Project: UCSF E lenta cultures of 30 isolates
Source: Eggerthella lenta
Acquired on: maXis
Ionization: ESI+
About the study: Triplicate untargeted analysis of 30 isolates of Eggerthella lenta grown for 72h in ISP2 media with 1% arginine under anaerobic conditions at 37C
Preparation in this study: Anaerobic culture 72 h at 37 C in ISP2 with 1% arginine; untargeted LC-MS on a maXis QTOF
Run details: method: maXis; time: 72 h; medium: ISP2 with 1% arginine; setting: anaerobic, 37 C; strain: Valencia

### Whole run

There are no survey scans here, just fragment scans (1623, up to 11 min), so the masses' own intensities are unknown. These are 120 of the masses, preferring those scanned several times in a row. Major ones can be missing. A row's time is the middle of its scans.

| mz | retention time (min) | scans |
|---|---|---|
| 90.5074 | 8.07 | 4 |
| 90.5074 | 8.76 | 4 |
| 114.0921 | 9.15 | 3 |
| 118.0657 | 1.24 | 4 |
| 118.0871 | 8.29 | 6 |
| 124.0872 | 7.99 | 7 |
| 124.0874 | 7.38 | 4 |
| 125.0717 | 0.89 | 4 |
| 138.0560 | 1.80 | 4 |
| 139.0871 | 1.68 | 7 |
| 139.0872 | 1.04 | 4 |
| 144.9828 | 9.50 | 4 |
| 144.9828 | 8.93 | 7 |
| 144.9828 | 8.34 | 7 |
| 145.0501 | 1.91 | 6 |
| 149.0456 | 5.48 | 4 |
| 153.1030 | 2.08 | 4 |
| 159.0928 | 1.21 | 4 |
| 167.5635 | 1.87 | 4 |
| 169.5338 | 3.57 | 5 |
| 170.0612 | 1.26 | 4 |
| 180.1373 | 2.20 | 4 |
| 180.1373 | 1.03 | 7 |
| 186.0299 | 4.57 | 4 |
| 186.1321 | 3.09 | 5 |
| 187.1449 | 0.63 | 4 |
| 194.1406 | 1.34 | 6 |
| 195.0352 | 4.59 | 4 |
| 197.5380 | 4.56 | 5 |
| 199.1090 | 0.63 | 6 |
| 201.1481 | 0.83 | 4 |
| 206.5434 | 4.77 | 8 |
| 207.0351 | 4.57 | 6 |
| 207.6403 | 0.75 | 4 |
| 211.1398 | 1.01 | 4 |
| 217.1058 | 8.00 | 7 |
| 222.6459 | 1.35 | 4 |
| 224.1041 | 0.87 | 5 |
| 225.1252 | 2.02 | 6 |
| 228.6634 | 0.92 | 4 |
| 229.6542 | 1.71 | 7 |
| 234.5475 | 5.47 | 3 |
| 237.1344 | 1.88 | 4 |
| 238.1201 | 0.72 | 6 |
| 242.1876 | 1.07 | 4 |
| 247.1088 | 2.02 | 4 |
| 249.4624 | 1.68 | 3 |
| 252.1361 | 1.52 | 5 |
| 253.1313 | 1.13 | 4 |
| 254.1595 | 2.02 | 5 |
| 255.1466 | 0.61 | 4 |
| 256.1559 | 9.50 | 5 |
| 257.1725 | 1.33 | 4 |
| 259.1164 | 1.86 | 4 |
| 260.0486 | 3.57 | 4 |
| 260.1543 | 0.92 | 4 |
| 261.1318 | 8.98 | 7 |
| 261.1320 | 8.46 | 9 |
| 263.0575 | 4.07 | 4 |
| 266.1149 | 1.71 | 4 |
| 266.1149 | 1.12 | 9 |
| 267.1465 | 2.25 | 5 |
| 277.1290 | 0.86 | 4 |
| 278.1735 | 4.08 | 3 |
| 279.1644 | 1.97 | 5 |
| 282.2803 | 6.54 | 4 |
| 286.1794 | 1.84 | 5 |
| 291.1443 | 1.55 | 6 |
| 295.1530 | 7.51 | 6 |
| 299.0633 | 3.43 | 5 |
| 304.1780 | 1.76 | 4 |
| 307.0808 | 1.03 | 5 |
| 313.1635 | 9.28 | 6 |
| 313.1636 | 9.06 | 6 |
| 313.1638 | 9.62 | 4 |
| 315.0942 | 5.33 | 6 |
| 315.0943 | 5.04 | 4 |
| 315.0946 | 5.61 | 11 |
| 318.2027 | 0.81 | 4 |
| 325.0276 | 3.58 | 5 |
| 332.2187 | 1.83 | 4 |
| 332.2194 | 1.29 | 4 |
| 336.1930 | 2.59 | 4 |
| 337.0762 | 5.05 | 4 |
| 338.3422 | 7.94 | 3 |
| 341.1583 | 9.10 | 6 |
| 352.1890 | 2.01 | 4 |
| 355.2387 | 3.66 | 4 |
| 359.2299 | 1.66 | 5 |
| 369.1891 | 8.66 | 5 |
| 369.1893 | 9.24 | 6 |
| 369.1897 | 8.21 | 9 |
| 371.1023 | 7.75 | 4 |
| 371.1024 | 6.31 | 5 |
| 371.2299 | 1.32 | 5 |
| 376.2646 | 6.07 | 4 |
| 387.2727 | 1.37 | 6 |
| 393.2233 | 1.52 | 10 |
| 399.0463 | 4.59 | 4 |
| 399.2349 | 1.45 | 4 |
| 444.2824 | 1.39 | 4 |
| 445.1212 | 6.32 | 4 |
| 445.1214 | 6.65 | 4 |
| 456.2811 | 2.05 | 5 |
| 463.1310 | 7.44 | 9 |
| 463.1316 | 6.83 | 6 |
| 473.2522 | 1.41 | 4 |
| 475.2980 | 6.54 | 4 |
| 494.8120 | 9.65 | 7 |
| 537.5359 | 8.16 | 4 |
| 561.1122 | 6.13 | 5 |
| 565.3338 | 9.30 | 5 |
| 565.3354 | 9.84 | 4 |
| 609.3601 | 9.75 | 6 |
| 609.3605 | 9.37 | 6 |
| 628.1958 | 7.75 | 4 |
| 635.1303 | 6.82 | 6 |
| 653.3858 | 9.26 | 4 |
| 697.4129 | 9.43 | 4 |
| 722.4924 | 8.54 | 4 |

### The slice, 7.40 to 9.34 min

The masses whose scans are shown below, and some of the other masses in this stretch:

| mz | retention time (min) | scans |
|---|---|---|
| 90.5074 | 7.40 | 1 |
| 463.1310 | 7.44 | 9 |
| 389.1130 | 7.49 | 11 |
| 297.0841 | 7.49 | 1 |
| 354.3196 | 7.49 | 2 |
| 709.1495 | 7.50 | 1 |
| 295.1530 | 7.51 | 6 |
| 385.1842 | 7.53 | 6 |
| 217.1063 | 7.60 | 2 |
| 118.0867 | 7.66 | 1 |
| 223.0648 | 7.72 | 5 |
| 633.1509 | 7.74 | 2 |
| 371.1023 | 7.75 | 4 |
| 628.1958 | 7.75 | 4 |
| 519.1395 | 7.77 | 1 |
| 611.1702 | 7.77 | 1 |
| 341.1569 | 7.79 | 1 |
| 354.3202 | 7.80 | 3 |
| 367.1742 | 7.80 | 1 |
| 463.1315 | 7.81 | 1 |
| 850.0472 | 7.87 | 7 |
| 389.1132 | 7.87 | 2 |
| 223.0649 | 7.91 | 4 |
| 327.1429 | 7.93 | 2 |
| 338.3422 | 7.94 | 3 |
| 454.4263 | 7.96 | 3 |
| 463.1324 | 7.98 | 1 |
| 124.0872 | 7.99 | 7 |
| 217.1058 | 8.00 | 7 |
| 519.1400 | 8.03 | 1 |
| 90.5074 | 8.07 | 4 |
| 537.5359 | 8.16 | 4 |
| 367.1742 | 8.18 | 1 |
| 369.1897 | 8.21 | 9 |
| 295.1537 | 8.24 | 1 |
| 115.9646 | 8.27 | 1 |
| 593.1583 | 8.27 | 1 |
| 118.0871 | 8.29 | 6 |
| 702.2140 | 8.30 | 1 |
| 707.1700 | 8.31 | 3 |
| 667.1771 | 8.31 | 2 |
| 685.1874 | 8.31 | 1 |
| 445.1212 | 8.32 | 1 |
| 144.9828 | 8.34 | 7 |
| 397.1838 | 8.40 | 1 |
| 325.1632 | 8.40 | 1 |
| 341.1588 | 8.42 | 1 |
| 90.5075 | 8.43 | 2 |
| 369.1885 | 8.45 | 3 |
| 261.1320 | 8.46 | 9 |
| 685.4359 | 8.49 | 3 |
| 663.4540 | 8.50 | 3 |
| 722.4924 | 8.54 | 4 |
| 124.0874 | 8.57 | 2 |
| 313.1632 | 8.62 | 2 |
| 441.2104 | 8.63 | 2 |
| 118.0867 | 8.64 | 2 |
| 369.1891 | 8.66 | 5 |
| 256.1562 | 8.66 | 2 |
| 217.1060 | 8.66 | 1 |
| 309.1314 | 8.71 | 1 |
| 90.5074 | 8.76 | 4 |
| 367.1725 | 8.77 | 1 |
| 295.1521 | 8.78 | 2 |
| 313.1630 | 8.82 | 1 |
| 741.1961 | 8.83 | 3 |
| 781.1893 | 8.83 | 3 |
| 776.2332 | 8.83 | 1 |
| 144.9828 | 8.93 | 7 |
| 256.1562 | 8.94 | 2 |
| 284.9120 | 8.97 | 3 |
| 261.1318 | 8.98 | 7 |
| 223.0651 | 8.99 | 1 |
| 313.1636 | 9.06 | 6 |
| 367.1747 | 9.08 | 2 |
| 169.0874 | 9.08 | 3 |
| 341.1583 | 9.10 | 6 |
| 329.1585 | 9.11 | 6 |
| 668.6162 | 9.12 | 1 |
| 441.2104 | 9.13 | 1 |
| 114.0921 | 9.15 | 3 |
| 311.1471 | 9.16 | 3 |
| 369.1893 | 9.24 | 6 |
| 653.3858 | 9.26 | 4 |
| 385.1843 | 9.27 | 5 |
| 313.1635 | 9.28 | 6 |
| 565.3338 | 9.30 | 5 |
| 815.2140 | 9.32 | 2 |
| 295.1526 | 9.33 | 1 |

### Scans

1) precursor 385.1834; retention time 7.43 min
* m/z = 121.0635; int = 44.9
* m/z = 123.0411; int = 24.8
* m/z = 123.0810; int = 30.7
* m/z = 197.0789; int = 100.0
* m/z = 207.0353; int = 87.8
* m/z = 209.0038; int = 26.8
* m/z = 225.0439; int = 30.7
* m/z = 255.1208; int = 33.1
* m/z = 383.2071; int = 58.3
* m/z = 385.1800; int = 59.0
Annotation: Reads as siloxane background ion. A better scan would help confirm this.

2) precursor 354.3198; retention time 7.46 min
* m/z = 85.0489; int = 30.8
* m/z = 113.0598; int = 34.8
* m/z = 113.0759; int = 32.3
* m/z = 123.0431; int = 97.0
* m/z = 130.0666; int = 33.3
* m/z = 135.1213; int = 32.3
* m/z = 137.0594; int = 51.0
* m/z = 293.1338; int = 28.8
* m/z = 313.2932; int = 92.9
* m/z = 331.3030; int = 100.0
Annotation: No confident match or formula.

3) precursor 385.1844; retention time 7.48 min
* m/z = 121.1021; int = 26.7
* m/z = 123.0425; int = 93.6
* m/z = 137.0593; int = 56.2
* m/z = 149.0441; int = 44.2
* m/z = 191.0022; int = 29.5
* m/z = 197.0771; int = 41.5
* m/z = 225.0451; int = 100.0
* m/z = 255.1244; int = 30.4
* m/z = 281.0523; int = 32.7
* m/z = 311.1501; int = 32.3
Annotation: Tentative composition C19H29O8+. A better scan would help confirm this. Much of the strong signal is not assigned to this ion.

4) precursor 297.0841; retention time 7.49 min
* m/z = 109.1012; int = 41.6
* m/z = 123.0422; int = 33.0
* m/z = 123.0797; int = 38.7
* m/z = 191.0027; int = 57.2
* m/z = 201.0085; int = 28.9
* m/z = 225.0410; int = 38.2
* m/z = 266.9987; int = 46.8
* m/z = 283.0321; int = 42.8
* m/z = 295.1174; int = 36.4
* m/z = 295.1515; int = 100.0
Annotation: Reads as siloxane background ion.

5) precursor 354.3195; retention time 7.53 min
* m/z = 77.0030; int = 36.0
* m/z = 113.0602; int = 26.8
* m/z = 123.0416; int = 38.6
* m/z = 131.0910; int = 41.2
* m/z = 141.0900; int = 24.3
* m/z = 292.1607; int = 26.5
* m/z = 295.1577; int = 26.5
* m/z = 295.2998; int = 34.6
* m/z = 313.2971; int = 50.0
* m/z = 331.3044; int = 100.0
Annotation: Small ions: 113.0602 C6H9O2+.

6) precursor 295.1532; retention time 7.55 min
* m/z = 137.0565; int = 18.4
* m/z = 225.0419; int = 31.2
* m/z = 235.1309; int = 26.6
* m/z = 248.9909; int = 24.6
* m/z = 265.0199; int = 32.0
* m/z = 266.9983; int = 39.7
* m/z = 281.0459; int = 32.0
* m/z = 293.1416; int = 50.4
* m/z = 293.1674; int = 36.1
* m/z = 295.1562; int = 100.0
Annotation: Neutral losses: C2H4O2 to 235.1309.

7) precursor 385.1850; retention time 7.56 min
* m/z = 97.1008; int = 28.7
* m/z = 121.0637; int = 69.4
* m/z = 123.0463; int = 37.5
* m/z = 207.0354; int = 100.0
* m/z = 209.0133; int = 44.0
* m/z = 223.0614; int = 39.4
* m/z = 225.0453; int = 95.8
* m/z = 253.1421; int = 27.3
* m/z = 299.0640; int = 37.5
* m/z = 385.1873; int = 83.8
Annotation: Tentative composition C19H29O8+. A better scan would help confirm this. Much of the strong signal is not assigned to this ion.

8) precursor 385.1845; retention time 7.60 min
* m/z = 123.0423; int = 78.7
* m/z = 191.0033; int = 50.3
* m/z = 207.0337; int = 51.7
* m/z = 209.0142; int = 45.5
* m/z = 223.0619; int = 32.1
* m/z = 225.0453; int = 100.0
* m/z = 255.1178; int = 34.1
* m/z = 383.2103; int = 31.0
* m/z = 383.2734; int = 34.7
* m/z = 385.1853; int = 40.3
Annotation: Tentative composition C19H29O8+. A better scan would help confirm this. Much of the strong signal is not assigned to this ion.

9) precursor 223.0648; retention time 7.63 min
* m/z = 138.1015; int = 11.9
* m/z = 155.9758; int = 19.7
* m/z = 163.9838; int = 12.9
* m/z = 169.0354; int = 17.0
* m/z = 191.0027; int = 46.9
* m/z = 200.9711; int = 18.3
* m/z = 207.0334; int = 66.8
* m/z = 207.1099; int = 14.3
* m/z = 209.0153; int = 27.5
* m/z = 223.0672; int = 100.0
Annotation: No annotation.

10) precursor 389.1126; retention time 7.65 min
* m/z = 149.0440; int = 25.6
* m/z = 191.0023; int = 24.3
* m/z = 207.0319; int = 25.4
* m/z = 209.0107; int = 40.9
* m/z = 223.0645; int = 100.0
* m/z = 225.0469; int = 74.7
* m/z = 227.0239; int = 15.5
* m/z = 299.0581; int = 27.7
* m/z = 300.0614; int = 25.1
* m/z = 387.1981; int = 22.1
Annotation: Unassigned.

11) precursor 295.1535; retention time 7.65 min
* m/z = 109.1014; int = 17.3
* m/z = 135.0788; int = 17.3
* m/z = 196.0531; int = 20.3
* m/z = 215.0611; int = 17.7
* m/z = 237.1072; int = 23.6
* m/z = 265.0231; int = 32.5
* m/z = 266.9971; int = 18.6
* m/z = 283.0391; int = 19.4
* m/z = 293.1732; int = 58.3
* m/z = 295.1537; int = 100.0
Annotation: Small ions: 109.1014 C8H13+.

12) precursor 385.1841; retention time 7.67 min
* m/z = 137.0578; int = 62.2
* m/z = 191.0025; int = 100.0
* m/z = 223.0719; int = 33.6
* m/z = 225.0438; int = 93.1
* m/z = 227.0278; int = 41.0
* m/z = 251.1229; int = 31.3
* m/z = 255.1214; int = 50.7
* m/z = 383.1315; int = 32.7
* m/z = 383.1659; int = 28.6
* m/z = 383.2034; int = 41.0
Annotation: Reads as siloxane background ion. A better scan would help confirm this.

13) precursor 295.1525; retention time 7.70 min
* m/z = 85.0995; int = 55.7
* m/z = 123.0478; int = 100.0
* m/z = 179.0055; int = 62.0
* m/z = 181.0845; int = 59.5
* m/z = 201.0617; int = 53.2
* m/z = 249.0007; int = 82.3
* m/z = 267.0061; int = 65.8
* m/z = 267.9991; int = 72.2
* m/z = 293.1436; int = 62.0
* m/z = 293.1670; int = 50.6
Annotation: Not annotated.

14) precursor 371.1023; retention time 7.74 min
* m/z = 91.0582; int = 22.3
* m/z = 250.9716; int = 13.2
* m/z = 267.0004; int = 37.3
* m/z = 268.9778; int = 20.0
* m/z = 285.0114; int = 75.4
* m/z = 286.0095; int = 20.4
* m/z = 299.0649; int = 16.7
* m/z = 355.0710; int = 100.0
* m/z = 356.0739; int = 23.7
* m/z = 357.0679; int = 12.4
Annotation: Reads as siloxane background ion.

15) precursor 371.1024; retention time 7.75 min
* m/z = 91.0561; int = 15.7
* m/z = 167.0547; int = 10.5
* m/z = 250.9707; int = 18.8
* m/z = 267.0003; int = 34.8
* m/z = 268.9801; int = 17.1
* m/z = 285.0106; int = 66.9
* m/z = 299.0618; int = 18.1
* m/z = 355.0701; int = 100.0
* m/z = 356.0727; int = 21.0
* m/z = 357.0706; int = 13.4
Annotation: Reads as siloxane background ion.

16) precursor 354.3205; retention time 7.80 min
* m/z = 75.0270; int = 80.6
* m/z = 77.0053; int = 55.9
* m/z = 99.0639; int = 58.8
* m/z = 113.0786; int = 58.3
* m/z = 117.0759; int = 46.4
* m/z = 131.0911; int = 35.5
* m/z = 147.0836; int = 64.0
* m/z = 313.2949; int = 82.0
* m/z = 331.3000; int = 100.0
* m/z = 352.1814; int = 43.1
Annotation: Unknown.

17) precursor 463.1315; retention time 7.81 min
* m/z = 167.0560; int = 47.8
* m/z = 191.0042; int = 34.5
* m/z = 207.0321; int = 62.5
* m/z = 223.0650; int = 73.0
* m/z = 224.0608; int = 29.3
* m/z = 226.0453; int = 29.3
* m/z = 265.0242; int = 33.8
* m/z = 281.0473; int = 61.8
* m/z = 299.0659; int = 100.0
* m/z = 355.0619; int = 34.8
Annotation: Reads as siloxane background ion.

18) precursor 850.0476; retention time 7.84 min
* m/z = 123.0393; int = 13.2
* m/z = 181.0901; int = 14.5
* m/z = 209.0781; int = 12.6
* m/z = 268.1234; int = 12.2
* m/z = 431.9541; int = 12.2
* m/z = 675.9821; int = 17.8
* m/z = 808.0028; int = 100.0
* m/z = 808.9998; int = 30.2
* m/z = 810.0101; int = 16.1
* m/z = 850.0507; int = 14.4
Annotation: Neutral losses: C3H6 to 808.0028.

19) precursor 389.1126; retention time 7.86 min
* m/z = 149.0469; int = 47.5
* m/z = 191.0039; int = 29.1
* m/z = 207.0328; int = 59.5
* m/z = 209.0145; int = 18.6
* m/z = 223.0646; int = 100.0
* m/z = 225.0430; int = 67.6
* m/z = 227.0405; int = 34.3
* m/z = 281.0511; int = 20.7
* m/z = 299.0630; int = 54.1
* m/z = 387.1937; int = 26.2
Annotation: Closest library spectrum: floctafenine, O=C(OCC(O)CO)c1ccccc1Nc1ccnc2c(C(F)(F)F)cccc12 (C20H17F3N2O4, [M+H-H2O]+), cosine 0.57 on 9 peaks; too weak to name it.

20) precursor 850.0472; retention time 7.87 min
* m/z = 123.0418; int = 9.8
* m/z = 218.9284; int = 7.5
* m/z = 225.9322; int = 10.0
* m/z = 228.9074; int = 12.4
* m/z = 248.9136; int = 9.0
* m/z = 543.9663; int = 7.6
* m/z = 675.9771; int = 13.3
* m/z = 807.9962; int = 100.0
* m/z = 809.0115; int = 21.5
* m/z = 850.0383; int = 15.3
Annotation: Unknown.

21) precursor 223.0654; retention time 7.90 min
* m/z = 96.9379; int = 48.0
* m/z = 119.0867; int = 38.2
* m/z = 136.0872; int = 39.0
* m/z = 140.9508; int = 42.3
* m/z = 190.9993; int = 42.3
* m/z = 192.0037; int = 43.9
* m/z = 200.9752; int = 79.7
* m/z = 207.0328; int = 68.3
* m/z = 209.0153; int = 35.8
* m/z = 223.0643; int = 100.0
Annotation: Small ions: 119.0867 C9H11+.

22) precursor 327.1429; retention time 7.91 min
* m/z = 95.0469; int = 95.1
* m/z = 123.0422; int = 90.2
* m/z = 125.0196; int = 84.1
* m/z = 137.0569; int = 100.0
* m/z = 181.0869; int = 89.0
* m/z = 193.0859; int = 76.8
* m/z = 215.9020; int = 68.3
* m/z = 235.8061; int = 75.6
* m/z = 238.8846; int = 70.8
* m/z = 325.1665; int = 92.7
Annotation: Tentative composition C14H24NaO7+. This spectrum alone may not be enough to confirm it.

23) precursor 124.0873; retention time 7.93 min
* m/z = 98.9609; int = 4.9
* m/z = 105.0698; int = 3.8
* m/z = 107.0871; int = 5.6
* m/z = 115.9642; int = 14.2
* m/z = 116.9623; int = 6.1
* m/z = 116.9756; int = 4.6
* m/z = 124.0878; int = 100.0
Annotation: Tentative composition C6H10N3+. A better scan would help confirm this.

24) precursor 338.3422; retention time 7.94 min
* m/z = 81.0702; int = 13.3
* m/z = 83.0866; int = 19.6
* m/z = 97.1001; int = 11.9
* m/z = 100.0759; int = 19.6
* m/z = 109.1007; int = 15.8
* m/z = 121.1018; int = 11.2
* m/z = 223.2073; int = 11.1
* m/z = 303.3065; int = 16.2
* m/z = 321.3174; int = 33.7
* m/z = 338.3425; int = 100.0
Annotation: Probably FA 22:1 amide, C22H43NO, as [M+H]+.
Peaks:
  m/z 81.0702 C6H9+
  m/z 83.0866 C6H11+
  m/z 100.0759 C5H10NO+
  m/z 109.1007 C8H13+
  m/z 121.1018 C9H13+
  m/z 223.2073 C15H27O+
  m/z 303.3065 C22H39+ (loss of H2O + NH3)
  m/z 321.3174 C22H41O+ (loss of NH3)
  m/z 338.3425 C22H44NO+ precursor

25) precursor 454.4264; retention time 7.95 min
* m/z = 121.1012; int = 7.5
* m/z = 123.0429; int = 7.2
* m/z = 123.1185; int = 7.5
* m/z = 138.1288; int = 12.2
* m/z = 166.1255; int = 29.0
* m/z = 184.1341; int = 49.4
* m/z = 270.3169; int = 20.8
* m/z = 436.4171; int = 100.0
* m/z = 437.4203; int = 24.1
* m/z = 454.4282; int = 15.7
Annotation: [M+H]+ of C28H55NO3; a weak lead is 10-(octadecylamino)-10-oxodecanoic acid, CCCCCCCCCCCCCCCCCCNC(=O)CCCCCCCCC(=O)O or something close to it. Class: Fatty Acyls.
Peaks:
  m/z 121.1012 C9H13+
  m/z 138.1288 C9H16N+
  m/z 184.1341 C10H18NO2+
  m/z 270.3169 C18H40N+
  m/z 436.4171 C28H54NO2+ (loss of H2O)
  m/z 454.4282 C28H56NO3+ precursor

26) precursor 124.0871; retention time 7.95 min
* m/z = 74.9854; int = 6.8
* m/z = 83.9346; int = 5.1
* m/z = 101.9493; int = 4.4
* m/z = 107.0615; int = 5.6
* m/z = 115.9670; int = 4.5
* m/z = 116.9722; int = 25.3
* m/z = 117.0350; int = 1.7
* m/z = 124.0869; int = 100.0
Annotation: Tentative composition C6H10N3+.

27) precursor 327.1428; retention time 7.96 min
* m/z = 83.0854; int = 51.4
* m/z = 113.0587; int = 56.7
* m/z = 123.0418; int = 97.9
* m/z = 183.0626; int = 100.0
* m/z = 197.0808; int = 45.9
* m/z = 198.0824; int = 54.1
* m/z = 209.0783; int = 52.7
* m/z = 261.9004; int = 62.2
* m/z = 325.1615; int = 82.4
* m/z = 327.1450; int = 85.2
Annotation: Small ions: 83.0854 C6H11+.

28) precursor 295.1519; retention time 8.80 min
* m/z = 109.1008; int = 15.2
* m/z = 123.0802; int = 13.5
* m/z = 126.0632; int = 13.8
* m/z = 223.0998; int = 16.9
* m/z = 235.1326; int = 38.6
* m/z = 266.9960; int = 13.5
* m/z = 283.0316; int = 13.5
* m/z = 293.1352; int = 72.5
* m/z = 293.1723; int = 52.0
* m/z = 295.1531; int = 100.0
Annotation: Tentative composition C14H24NaO5+.

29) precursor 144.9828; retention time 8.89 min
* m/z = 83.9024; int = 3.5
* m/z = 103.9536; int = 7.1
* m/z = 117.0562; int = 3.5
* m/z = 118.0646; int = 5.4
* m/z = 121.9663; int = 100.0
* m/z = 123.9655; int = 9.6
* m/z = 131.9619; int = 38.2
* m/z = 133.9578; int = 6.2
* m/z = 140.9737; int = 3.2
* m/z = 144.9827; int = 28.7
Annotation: Reads as inorganic or metal-containing ion.

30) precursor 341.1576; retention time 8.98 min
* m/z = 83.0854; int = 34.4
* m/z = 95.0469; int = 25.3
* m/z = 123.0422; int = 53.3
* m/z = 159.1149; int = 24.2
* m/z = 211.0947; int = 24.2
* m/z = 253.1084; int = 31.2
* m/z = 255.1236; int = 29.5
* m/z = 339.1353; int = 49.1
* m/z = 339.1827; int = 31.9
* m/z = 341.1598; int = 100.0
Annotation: Small ions: 83.0854 C6H11+.

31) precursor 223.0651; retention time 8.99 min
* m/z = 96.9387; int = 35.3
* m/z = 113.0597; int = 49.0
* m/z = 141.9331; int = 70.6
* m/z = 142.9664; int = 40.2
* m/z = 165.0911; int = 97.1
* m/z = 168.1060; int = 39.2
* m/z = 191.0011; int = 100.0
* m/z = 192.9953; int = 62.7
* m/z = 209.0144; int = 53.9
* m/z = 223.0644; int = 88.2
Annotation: No confident match or formula.

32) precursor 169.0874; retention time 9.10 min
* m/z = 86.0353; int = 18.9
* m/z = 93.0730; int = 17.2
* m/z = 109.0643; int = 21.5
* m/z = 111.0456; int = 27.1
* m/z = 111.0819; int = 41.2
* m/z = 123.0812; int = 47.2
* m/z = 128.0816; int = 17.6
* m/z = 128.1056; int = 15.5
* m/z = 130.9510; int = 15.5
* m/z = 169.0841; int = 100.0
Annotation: Neutral losses: CH2O2 to 123.0812. Small ions: 123.0812 C8H11O+.

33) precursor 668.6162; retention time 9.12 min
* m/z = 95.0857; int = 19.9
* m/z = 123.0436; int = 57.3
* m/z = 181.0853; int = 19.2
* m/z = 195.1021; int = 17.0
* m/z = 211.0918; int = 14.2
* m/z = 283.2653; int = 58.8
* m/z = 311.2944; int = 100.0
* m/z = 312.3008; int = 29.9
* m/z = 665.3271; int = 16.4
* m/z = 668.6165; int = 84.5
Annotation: Tentative composition C41H82NO5+. A better scan would help confirm this.
Peaks:
  m/z 95.0857 C7H11+
  m/z 123.0436 C7H7O2+
  m/z 181.0853 C10H13O3+
  m/z 195.1021 C11H15O3+
  m/z 283.2653 C18H35O2+
  m/z 311.2944 C20H39O2+
  m/z 668.6165 C41H82NO5+ precursor

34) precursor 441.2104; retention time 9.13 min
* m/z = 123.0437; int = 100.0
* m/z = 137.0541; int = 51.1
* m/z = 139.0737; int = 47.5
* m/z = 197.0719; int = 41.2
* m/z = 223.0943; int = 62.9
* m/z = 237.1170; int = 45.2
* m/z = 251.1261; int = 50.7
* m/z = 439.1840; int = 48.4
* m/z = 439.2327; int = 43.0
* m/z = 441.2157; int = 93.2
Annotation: No confident match or formula.

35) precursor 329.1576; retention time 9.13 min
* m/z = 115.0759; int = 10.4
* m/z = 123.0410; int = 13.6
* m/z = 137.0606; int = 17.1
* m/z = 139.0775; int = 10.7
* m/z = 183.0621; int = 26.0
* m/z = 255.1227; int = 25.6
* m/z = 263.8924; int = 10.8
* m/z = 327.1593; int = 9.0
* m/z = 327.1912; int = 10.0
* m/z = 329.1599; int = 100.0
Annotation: Tentative composition C14H26NaO7+. Another ion of the same compound would help confirm this.

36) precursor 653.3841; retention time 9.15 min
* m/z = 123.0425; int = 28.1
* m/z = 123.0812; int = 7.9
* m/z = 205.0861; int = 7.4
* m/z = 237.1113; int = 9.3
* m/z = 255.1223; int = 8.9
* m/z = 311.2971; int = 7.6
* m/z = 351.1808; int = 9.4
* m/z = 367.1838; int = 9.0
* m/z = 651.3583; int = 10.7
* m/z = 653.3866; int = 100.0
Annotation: Small ions: 123.0812 C8H11O+.

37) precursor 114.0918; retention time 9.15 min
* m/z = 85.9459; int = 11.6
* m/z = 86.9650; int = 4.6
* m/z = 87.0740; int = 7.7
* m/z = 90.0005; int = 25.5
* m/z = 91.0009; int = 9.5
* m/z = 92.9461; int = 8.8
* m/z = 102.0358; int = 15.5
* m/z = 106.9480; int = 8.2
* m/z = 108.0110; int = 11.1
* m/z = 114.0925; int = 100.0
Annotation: Tentative composition C6H12NO+.

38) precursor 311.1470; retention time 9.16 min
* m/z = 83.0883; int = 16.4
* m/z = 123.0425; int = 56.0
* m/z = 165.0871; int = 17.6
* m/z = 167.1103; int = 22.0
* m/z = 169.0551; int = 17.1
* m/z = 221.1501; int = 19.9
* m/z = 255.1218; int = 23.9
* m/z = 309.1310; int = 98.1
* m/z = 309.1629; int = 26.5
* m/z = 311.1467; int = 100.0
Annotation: Tentative composition C14H24NaO6+.

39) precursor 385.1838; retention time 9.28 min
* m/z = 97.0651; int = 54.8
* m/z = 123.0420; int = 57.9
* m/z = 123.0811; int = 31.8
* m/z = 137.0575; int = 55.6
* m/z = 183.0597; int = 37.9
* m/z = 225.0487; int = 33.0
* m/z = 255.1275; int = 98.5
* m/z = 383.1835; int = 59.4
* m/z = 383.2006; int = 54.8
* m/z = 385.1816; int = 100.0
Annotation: Small ions: 123.0811 C8H11O+.

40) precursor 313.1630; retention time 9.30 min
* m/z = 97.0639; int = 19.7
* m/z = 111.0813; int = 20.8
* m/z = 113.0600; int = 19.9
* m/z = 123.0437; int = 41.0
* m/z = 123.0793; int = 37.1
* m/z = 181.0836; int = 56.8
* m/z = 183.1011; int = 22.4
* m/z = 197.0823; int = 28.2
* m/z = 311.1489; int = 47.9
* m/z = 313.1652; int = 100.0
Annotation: Small ions: 111.0813 C7H11O+.

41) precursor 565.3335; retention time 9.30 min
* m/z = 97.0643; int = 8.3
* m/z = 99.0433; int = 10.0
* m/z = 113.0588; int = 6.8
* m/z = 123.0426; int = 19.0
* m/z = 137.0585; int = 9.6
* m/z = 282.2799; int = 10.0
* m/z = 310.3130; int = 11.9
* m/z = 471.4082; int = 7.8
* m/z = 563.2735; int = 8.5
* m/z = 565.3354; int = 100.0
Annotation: Unassigned.

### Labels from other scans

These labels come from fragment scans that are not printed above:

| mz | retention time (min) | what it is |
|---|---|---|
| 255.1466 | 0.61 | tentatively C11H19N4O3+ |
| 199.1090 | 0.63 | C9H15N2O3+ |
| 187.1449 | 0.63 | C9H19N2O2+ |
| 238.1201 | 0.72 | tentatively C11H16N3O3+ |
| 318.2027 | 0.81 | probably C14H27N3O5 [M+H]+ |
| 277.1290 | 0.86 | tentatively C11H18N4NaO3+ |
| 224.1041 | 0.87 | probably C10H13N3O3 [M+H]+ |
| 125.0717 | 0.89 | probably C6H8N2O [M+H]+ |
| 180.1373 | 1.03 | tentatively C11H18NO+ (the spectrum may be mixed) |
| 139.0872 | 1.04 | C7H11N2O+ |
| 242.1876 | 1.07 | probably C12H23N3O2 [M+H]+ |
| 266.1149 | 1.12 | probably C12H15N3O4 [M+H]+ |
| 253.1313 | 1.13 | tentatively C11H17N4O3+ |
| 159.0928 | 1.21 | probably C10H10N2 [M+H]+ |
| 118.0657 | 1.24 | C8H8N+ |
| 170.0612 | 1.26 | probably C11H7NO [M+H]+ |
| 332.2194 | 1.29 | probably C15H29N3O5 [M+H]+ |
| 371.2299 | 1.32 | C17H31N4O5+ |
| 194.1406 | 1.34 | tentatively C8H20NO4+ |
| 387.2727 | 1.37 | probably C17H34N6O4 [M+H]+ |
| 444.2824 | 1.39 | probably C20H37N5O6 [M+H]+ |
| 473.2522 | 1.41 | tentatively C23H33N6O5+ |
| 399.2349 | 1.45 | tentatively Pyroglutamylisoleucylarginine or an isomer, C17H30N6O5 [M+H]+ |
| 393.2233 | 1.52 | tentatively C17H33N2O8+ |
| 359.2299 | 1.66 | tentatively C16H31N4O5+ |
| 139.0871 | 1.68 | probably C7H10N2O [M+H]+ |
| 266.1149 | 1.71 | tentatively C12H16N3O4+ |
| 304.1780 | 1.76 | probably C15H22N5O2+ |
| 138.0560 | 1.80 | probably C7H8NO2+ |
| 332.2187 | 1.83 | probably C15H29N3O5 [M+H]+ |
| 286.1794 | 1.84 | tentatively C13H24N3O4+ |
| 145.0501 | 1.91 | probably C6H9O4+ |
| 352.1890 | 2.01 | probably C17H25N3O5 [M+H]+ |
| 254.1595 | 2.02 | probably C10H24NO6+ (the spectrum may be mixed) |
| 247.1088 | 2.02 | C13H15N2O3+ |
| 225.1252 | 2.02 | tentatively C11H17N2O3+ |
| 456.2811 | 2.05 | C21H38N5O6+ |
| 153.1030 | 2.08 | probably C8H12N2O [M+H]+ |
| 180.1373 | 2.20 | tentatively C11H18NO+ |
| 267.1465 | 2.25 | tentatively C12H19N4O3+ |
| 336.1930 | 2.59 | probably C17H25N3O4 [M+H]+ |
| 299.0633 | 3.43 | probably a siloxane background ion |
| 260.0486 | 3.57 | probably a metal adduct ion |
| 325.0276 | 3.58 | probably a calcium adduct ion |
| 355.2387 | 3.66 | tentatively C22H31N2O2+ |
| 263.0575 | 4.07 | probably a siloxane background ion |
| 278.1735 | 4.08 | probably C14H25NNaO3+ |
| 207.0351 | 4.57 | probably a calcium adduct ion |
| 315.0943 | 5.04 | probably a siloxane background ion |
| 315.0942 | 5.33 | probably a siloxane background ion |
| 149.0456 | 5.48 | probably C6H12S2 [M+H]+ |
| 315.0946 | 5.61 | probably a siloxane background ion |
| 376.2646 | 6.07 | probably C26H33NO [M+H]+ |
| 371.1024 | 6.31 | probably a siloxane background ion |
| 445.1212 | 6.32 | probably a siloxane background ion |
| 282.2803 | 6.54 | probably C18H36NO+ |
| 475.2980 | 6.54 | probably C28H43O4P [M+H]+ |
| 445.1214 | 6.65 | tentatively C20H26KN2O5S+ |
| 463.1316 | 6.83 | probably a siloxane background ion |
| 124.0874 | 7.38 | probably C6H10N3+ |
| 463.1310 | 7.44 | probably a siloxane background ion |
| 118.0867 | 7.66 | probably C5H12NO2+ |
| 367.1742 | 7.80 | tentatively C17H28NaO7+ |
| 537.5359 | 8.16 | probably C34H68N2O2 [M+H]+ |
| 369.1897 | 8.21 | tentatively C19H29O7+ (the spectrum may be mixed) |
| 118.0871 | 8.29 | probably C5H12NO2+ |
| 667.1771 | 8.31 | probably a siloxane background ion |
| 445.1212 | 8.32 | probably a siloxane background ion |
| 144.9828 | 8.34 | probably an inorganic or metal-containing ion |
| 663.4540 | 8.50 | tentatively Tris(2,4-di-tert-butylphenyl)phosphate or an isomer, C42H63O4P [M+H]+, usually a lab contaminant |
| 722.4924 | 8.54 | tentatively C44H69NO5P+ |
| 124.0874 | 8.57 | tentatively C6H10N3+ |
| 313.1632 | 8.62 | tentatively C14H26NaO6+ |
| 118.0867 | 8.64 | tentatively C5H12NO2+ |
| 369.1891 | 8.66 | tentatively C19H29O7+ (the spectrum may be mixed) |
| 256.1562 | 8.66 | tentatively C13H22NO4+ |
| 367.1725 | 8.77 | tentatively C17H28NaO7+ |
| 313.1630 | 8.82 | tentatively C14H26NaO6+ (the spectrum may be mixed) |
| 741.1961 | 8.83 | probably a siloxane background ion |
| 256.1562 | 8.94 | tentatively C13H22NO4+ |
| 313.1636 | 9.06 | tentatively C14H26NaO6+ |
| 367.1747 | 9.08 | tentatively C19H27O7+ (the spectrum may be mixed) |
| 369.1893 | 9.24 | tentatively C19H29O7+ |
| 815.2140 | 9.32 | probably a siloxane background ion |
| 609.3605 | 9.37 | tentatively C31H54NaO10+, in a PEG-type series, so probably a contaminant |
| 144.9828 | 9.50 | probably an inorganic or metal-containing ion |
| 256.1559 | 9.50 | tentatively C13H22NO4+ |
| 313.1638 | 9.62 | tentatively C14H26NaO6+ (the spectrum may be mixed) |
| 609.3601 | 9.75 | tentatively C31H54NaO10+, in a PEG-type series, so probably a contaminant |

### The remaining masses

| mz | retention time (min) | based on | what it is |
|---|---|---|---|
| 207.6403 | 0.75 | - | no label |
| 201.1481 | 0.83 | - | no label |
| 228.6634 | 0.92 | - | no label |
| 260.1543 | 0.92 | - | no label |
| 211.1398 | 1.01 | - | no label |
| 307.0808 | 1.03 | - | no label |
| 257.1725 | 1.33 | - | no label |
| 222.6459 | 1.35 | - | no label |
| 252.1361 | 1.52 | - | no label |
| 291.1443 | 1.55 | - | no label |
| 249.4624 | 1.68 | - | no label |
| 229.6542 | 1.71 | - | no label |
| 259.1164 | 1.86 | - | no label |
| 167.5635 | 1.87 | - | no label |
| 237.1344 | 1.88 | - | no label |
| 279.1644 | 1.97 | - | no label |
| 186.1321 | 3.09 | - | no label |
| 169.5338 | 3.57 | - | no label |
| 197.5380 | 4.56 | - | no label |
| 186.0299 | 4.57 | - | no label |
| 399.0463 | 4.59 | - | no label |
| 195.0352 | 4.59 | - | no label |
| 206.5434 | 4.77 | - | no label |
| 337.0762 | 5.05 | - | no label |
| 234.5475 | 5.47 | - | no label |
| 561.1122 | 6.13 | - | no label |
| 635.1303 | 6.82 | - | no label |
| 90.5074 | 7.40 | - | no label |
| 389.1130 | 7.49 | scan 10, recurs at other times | no label (perhaps background, or a peak's tail) |
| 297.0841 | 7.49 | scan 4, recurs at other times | probably a siloxane background ion (perhaps background, or a peak's tail) |
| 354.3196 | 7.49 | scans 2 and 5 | no label |
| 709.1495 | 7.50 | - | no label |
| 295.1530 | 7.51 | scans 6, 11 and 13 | no label |
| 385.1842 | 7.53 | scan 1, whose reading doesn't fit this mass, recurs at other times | no label (perhaps background, or a peak's tail) |
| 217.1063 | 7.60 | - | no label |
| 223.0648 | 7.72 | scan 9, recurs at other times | no label (perhaps background, or a peak's tail) |
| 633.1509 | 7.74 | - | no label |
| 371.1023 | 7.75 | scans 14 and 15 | probably a siloxane background ion |
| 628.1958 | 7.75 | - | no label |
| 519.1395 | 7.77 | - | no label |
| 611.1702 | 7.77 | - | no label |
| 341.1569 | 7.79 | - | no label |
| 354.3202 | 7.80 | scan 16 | no label |
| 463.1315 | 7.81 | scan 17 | probably a siloxane background ion |
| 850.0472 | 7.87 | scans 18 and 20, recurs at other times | no label (perhaps background, or a peak's tail) |
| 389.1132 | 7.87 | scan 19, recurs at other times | no label (perhaps background, or a peak's tail) |
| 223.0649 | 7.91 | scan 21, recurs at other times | no label (perhaps background, or a peak's tail) |
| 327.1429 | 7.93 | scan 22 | tentatively C14H24NaO7+ |
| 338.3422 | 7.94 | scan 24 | likely FA 22:1 amide, C22H43NO [M+H]+, usually a lab contaminant |
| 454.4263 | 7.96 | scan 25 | tentatively 10-(octadecylamino)-10-oxodecanoic acid or an isomer, C28H55NO3 [M+H]+, usually a lab contaminant |
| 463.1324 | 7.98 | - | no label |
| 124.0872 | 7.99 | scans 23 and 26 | tentatively C6H10N3+ |
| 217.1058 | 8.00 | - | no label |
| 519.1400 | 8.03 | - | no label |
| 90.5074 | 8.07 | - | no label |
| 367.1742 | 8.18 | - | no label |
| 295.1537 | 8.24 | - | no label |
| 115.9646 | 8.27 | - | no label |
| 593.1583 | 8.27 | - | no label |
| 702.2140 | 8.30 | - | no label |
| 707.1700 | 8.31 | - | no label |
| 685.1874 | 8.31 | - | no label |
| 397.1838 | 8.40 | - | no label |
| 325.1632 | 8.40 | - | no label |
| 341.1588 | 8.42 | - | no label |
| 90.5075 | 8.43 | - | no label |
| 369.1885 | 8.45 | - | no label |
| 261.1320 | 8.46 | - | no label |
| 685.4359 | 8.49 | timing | probably [M+Na]+ of the molecule that gives 663.4540 (tentatively Tris(2,4-di-tert-butylphenyl)phosphate or an isomer), usually a lab contaminant |
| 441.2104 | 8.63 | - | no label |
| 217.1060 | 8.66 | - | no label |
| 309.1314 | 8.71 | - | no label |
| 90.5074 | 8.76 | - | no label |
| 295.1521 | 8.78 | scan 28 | tentatively C14H24NaO5+ |
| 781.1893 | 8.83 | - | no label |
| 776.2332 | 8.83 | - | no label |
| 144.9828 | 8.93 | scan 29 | probably an inorganic or metal-containing ion |
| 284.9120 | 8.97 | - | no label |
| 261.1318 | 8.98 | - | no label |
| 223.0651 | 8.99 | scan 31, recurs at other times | no label (perhaps background, or a peak's tail) |
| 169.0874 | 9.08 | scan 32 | no label |
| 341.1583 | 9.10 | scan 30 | no label |
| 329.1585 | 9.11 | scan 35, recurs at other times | tentatively C14H26NaO7+ (perhaps background, or a peak's tail) |
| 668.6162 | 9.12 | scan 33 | tentatively C41H82NO5+ |
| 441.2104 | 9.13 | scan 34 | no label |
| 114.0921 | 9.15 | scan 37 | tentatively C6H12NO+ |
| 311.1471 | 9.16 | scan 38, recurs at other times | tentatively C14H24NaO6+ (perhaps background, or a peak's tail) |
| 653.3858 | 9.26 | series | probably an ethoxylated polymer, in a series 44.026 Da apart in neutral mass |
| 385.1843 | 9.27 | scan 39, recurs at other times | no label (perhaps background, or a peak's tail) |
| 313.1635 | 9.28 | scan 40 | no label |
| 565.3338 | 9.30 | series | probably an ethoxylated polymer, in a series 44.026 Da apart in neutral mass |
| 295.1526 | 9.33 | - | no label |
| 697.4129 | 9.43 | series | probably an ethoxylated polymer, in a series 44.026 Da apart in neutral mass |
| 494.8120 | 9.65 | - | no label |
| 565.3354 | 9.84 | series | probably an ethoxylated polymer, in a series 44.026 Da apart in neutral mass |

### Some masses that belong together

- At 8.50 min, 2 masses probably come from one molecule, tentatively Tris(2,4-di-tert-butylphenyl)phosphate or an isomer (C42H63O4P), usually a lab contaminant: 663.4540 [M+H]+ and 685.4359 [M+Na]+.